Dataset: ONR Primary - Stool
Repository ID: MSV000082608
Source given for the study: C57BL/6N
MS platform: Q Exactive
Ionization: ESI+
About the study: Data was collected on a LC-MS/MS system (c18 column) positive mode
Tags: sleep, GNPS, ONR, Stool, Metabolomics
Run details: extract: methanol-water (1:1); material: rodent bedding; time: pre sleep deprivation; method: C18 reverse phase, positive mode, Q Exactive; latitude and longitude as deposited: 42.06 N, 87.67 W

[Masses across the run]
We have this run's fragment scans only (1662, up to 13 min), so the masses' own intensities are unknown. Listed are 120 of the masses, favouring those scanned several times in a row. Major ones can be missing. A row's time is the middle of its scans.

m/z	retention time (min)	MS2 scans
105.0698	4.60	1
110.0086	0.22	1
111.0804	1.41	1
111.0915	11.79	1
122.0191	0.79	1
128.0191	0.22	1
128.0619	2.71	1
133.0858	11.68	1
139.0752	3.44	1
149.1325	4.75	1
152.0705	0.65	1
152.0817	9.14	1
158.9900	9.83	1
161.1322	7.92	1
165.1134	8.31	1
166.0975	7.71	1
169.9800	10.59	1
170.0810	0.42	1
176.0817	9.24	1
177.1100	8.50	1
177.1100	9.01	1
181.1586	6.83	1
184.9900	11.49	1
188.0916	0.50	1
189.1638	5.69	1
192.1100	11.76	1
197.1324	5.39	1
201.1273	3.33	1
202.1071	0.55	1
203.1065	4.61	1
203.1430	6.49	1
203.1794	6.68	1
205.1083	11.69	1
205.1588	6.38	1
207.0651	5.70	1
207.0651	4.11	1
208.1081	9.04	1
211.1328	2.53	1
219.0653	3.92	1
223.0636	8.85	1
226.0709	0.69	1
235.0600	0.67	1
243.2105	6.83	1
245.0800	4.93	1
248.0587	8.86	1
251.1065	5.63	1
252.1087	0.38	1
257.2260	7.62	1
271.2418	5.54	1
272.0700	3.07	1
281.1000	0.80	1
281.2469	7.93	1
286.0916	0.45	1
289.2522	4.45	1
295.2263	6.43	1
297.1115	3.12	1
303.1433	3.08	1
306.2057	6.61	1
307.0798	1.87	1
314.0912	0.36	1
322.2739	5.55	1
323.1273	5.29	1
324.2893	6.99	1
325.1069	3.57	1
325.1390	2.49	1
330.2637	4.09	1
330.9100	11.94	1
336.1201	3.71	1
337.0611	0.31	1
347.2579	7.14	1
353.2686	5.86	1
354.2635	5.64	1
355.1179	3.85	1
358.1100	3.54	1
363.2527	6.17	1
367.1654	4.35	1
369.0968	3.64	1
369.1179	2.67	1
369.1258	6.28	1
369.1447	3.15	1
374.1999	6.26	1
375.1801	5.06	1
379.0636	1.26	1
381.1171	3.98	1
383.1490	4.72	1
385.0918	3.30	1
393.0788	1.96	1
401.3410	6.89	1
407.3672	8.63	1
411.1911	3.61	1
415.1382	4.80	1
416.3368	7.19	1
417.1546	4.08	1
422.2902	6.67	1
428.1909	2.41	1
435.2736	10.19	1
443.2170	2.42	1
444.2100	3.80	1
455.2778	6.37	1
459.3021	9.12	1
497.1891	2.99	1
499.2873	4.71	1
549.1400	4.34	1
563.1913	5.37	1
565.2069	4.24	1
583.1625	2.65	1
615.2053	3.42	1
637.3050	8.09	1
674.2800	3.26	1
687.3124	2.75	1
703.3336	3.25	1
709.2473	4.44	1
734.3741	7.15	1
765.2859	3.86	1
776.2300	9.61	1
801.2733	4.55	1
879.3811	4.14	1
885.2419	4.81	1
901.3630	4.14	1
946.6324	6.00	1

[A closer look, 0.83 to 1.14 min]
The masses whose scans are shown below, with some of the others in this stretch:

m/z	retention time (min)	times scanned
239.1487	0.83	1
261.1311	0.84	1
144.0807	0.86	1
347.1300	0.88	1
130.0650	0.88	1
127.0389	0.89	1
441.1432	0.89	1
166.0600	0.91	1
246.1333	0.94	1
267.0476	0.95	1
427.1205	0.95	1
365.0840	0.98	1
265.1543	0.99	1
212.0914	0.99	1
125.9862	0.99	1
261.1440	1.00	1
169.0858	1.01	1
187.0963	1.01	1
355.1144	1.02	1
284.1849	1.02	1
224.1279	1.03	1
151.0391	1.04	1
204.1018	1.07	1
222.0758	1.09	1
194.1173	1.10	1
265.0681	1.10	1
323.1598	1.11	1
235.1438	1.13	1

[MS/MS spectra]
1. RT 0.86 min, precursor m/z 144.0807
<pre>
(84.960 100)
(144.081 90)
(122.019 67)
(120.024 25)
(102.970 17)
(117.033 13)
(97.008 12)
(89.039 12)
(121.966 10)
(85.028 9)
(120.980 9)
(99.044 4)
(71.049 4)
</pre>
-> Best ion formula, uncertain: C10H10N+. This spectrum alone may not be enough to confirm it. Much of the strong signal is not assigned to this ion.

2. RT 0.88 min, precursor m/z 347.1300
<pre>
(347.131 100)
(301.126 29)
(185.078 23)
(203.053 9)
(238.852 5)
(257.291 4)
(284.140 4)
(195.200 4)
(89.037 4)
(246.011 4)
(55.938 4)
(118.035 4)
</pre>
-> Likely formula C13H24O9 ([M+Na]+, ion C13H24NaO9+). This scan alone may not settle the call.
Fragment ions: m/z 185.078 C7H14NaO4+; m/z 203.053 C6H12NaO6+; m/z 301.126 C12H22NaO7+ (CH2O2 lost); m/z 347.131 C13H24NaO9+ (precursor)

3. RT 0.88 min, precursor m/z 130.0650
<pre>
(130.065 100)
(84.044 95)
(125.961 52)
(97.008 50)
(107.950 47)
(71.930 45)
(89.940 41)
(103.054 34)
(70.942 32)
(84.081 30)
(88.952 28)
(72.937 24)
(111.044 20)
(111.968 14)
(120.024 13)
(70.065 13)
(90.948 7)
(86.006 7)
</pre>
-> Best ion formula, uncertain: C9H8N+. Possibly formed in the source. Much of the strong signal is not assigned to this ion.

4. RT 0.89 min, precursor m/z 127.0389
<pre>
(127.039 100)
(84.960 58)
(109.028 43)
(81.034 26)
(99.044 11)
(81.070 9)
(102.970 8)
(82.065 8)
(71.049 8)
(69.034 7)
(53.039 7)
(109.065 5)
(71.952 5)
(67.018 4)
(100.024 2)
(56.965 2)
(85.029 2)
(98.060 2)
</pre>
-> Composition C6H7O3+; not identified further.
Fragment ions: m/z 53.039 C4H5+ (C2H2O3 lost); m/z 67.018 C4H3O+ (C2H4O2 lost); m/z 69.034 C4H5O+ (C2H2O2 lost); m/z 71.049 C4H7O+ (C2O2 lost); m/z 81.034 C5H5O+ (CH2O2 lost); m/z 99.044 C5H7O2+ (CO lost); m/z 109.028 C6H5O2+ (H2O lost); m/z 127.039 C6H7O3+ (precursor)

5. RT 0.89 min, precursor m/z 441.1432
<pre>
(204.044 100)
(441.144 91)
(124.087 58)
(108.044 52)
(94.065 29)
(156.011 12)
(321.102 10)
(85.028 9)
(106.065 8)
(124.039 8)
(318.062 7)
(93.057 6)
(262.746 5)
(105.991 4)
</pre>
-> [M+H]+ of C18H24N4O7S, probably Cc1cc(C)nc(NS(=O)(=O)c2ccc(NC3OC(CO)C(O)C(O)C3O)cc2)n1.
Possible structures for C18H24N4O7S [M+H]+ (probability): Cc1cc(C)nc(NS(=O)(=O)c2ccc(NC3OC(CO)C(O)C(O)C3O)cc2)n1 (71%); other (29%)
Fragment ions: m/z 85.028 C4H5O2+; m/z 94.065 C6H8N+; m/z 106.065 C7H8N+; m/z 108.044 C6H6NO+; m/z 124.039 C6H6NO2+; m/z 124.087 C6H10N3+ from *Nc1nc(C)cc(C)n1; m/z 156.011 C6H6NO2S+; m/z 321.102 C14H17N4O3S+; m/z 441.144 C18H25N4O7S+ (precursor)

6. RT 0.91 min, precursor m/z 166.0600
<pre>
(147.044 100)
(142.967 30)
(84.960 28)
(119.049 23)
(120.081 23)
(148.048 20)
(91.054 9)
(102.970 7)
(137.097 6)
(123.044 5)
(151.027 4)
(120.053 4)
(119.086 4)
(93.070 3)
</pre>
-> Fragments with one fitting formula: 123.044 C7H7O2+. No confident formula. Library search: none.

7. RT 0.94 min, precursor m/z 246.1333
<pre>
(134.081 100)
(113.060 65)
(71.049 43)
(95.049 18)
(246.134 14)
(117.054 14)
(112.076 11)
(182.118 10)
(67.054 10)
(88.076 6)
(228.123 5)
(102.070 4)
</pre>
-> Likely formula C11H19NO5 ([M+H]+, ion C11H20NO5+).
Possible structures for C11H19NO5 [M+H]+ (probability): CC(=CC(=O)NCCCC(O)C(=O)O)CCO (in silico) (16%); other (84%)
Fragment ions: m/z 67.054 C5H7+; m/z 71.049 C4H7O+; m/z 88.076 C4H10NO+; m/z 95.049 C6H7O+; m/z 112.076 C6H10NO+; m/z 113.060 C6H9O2+; m/z 117.054 C5H9O3+; m/z 134.081 C5H12NO3+; m/z 182.118 C10H16NO2+ (CH2O2 + H2O lost); m/z 228.123 C11H18NO4+ (H2O lost); m/z 246.134 C11H20NO5+ (precursor)

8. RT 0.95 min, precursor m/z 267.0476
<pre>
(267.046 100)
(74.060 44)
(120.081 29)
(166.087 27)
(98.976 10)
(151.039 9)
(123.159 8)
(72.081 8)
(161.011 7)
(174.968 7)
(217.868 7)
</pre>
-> Fragments with one fitting formula: 74.060 C3H8NO+. No confident formula. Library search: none.

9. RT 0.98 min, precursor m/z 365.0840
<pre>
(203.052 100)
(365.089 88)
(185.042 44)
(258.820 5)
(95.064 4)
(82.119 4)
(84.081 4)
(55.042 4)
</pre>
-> Candidate ion formulas, none certain: C15H18NaO9+, score 0.49; C21H17O4S+, score 0.19. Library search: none.

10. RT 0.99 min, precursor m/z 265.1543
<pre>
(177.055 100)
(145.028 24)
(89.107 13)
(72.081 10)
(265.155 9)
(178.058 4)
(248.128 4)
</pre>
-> [M+H]+ of Feruloylputrescine (C14H20N2O3); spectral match. COc1cc(C=CC(=O)NCCCCN)ccc1O Isomers are not excluded.
Fragment ions: m/z 72.081 C4H10N+ from *CCCCN; m/z 89.107 C4H13N2+ from *NCCCCN; m/z 145.028 C9H5O2+; m/z 177.055 C10H9O3+ feruloyl acylium; m/z 248.128 C14H18NO3+ (NH3 lost); m/z 265.155 C14H21N2O3+ (precursor)

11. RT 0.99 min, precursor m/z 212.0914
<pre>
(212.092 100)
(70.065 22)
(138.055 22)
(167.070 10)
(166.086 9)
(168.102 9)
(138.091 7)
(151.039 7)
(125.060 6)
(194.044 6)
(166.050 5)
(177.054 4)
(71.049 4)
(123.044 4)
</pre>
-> Composition C10H14NO4+; not identified further.
Fragment ions: m/z 70.065 C4H8N+; m/z 71.049 C4H7O+; m/z 123.044 C7H7O2+ (C3H7NO2 lost); m/z 125.060 C7H9O2+ (C3H5NO2 lost); m/z 138.055 C7H8NO2+ (C3H6O2 lost); m/z 138.091 C8H12NO+ (C2H2O3 lost); m/z 151.039 C8H7O3+ (C2H7NO lost); m/z 166.050 C8H8NO3+ (C2H6O lost); m/z 166.086 C9H12NO2+ (CH2O2 lost); m/z 167.070 C9H11O3+ (CH3NO lost); m/z 168.102 C9H14NO2+ (CO2 lost); m/z 177.054 C10H9O3+ (H2O + NH3 lost); m/z 212.092 C10H14NO4+ (precursor)

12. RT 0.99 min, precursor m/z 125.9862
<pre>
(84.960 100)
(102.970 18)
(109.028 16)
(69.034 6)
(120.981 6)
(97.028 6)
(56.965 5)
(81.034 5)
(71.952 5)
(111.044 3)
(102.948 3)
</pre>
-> Probably not a sample metabolite as such: calcium adduct ion, CaC3H4NO2+.

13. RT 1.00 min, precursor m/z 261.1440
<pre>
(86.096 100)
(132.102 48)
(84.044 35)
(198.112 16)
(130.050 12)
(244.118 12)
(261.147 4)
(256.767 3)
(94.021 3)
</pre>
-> [M+H]+ of gamma-Glutamylleucine (C11H20N2O5); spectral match. O=C(O)C(N)CCC(=O)NC(CC(C)C)C(=O)O A positional isomer or stereoisomer could give the same spectrum.
Fragment ions: m/z 84.044 C4H6NO+; m/z 86.096 C5H12N+; m/z 130.050 C5H8NO3+; m/z 132.102 C6H14NO2+; m/z 198.112 C10H16NO3+ (CH5NO2 lost); m/z 244.118 C11H18NO5+ (NH3 lost); m/z 261.147 C11H21N2O5+ (precursor)

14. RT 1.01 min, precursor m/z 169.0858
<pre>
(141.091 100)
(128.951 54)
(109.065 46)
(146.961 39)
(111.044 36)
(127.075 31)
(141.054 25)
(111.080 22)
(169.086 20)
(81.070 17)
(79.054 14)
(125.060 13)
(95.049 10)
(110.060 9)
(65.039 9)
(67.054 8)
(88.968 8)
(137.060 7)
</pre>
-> Likely formula C9H12O3 ([M+H]+, ion C9H13O3+).
Possible structures for C9H12O3 [M+H]+ (probability): 3,4-dimethoxycyclohexa-1,3-diene-1-carbaldehyde, COC1=C(OC)CCC(C=O)=C1 (7%); 4,4-dimethoxycyclohexa-1,5-diene-1-carbaldehyde, COC1(OC)C=CC(C=O)=CC1 (5%); 2,4-dimethoxycyclohexa-1,3-diene-1-carbaldehyde, COC1=CC(OC)=C(C=O)CC1 (4%); other (84%)
Fragment ions: m/z 65.039 C5H5+; m/z 67.054 C5H7+; m/z 79.054 C6H7+ (C3H6O3 lost); m/z 81.070 C6H9+ (C3H4O3 lost); m/z 95.049 C6H7O+ (C3H6O2 lost); m/z 109.065 C7H9O+ (C2H4O2 lost); m/z 111.044 C6H7O2+ (C3H6O lost); m/z 111.080 C7H11O+ (C2H2O2 lost); m/z 125.060 C7H9O2+ (C2H4O lost); m/z 127.075 C7H11O2+ (C2H2O lost); m/z 137.060 C8H9O2+ (CH4O lost); m/z 141.054 C7H9O3+ (C2H4 lost); m/z 141.091 C8H13O2+ (CO lost); m/z 169.086 C9H13O3+ (precursor)

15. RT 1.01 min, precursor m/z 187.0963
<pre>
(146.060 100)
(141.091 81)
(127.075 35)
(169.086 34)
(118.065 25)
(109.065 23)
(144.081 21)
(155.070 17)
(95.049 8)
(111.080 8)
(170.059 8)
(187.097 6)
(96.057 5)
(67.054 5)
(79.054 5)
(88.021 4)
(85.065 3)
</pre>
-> Best ion formula, uncertain: C9H15O4+.
Fragment ions: m/z 67.054 C5H7+; m/z 79.054 C6H7+; m/z 95.049 C6H7O+ (C3H8O3 lost); m/z 109.065 C7H9O+ (C2H6O3 lost); m/z 111.080 C7H11O+ (C2H4O3 lost); m/z 127.075 C7H11O2+ (C2H4O2 lost); m/z 141.091 C8H13O2+ (CH2O2 lost); m/z 155.070 C8H11O3+ (CH4O lost); m/z 169.086 C9H13O3+ (H2O lost); m/z 187.097 C9H15O4+ (precursor)

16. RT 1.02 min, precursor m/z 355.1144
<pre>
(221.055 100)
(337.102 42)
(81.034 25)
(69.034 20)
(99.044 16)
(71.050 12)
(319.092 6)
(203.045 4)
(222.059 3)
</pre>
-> Likely formula C15H18N2O8 ([M+H]+, ion C15H19N2O8+).
Fragment ions: m/z 69.034 C4H5O+; m/z 71.050 C4H7O+; m/z 81.034 C5H5O+; m/z 99.044 C5H7O2+; m/z 221.055 C10H9N2O4+; m/z 319.092 C15H15N2O6+ (2 H2O lost); m/z 337.102 C15H17N2O7+ (H2O lost)

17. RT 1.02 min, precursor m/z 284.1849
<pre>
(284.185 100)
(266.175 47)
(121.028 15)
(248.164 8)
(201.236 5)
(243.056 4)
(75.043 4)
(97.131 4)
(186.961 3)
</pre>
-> Best ion formula, uncertain: C15H26NO4+.
Fragment ions: m/z 121.028 C7H5O2+; m/z 248.164 C15H22NO2+ (2 H2O lost); m/z 266.175 C15H24NO3+ (H2O lost); m/z 284.185 C15H26NO4+ (precursor)

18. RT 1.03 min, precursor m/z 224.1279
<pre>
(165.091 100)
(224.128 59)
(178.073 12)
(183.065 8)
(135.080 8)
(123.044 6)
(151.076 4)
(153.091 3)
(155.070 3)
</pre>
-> Composition C12H18NO3+; not identified further.
Fragment ions: m/z 123.044 C7H7O2+; m/z 135.080 C9H11O+ (C3H7NO2 lost); m/z 165.091 C10H13O2+ (C2H5NO lost); m/z 224.128 C12H18NO3+ (precursor)

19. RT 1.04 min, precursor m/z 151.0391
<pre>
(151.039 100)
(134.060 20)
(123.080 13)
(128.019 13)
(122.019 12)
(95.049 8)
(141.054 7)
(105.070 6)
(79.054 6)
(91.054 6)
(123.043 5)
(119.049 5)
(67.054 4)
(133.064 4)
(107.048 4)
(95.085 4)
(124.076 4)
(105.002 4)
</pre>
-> Composition C8H7O3+; not identified further.

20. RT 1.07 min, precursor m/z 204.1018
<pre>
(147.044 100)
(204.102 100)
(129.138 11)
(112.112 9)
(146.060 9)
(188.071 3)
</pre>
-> Composition C12H14NO2+; not identified further.
Fragment ions: m/z 146.060 C9H8NO+ (C3H6O lost); m/z 147.044 C9H7O2+ (C3H7N lost); m/z 204.102 C12H14NO2+ (precursor)

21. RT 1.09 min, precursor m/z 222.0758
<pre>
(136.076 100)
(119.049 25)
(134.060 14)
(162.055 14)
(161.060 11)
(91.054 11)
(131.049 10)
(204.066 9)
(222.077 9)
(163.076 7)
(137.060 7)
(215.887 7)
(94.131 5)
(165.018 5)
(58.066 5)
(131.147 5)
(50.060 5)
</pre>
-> Composition C11H12NO4+; not identified further.
Fragment ions: m/z 58.066 C3H8N+; m/z 91.054 C7H7+; m/z 119.049 C8H7O+; m/z 131.049 C9H7O+ (C2H5NO3 lost); m/z 134.060 C8H8NO+ (C3H4O3 lost); m/z 136.076 C8H10NO+ (C3H2O3 lost); m/z 137.060 C8H9O2+ (C3H3NO2 lost); m/z 161.060 C10H9O2+ (CH3NO2 lost); m/z 162.055 C9H8NO2+ (C2H4O2 lost); m/z 163.076 C10H11O2+ (CHNO2 lost); m/z 165.018 C8H5O4+ (C3H7N lost); m/z 204.066 C11H10NO3+ (H2O lost); m/z 222.077 C11H12NO4+ (precursor)

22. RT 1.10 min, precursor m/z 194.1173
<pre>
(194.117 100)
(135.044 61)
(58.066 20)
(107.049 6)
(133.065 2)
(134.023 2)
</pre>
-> Tentatively (4-carboxyphenyl)methyl-trimethylazanium, C[N+](C)(C)Cc1ccc(C(=O)O)cc1 or a related isomer (C11H16NO2, [M]+).
Possible structures for C11H16NO2 [M]+ (probability): (4-carboxyphenyl)methyl-trimethylazanium, C[N+](C)(C)Cc1ccc(C(=O)O)cc1 (49%); (3-carboxyphenyl)methyl-trimethylazanium, C[N+](C)(C)Cc1cccc(C(=O)O)c1 (6%); other (45%)
Fragment ions: m/z 58.066 C3H8N+; m/z 107.049 C7H7O+ (C4H9NO lost); m/z 135.044 C8H7O2+ (C3H9N lost); m/z 194.117 C11H16NO2+ (precursor)

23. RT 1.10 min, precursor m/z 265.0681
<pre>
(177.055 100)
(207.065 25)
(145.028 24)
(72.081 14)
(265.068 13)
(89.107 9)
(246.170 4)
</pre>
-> Likely formula C11H14O6 ([M+Na]+, ion C11H14NaO6+). This ion alone may not settle the call.
Fragment ions: m/z 145.028 C9H5O2+; m/z 177.055 C10H9O3+; m/z 207.065 C11H11O4+; m/z 265.068 C11H14NaO6+ (precursor)

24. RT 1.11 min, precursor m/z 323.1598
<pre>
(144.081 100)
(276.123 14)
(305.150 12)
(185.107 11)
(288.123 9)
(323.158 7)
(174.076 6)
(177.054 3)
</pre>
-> Likely formula C16H22N2O5 ([M+H]+, ion C16H23N2O5+).
Possible structures for C16H22N2O5 [M+H]+ (probability): OCC1OC(O)C(NCCc2c[nH]c3ccccc23)C(O)C1O (in silico) (7%); NCCc1cn(C2OC(CO)C(O)C(O)C2O)c2ccccc12 (6%); OCC1OC(NCCc2c[nH]c3ccccc23)C(O)C(O)C1O (in silico) (3%); other (84%)
Fragment ions: m/z 144.081 C10H10N+; m/z 174.076 C7H12NO4+; m/z 185.107 C12H13N2+; m/z 276.123 C15H18NO4+ (CH5NO lost); m/z 288.123 C16H18NO4+ (H2O + NH3 lost); m/z 305.150 C16H21N2O4+ (H2O lost); m/z 323.158 C16H23N2O5+ (precursor)

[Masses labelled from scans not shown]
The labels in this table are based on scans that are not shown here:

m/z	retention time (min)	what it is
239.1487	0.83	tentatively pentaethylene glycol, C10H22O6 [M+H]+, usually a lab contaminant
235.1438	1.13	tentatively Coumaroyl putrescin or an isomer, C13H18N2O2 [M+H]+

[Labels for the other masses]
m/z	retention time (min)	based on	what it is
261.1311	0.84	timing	probably [M+Na]+ of the molecule that gives 239.1487 (tentatively pentaethylene glycol), usually a lab contaminant
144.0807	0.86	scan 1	tentatively C10H10N+ (the spectrum may be mixed)
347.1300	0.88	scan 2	probably C13H24O9 [M+Na]+
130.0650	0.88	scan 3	tentatively C9H8N+ (the spectrum may be mixed)
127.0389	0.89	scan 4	C6H7O3+
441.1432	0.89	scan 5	likely Cc1cc(C)nc(NS(=O)(=O)c2ccc(NC3OC(CO)C(O)C(O)C3O)cc2)n1, C18H24N4O7S [M+H]+
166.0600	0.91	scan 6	unknown
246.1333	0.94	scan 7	probably C11H19NO5 [M+H]+
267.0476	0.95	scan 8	unknown
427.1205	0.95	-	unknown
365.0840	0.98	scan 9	unknown
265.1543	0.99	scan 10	putatively Feruloylputrescine, C14H20N2O3 [M+H]+
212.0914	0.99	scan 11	C10H14NO4+
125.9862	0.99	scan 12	probably a calcium adduct ion
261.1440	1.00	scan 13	putatively gamma-Glutamylleucine or an isomer, C11H20N2O5 [M+H]+
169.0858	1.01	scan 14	probably C9H12O3 [M+H]+
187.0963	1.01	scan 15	tentatively C9H15O4+
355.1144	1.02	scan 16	probably C15H18N2O8 [M+H]+
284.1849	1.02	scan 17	tentatively C15H26NO4+
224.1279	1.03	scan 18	C12H18NO3+
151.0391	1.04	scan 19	probably C8H7O3+
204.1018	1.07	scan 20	C12H14NO2+
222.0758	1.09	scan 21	C11H12NO4+
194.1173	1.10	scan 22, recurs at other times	tentatively (4-carboxyphenyl)methyl-trimethylazanium or an isomer, C11H16NO2 [M]+, usually a lab contaminant (perhaps background, or a peak's tail)
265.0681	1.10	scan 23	probably C11H14O6 [M+Na]+
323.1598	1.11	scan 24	probably C16H22N2O5 [M+H]+

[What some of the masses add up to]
- At 0.83 min, 2 masses probably come from one molecule, tentatively pentaethylene glycol (C10H22O6), usually a lab contaminant: 239.1487 [M+H]+ and 261.1311 [M+Na]+.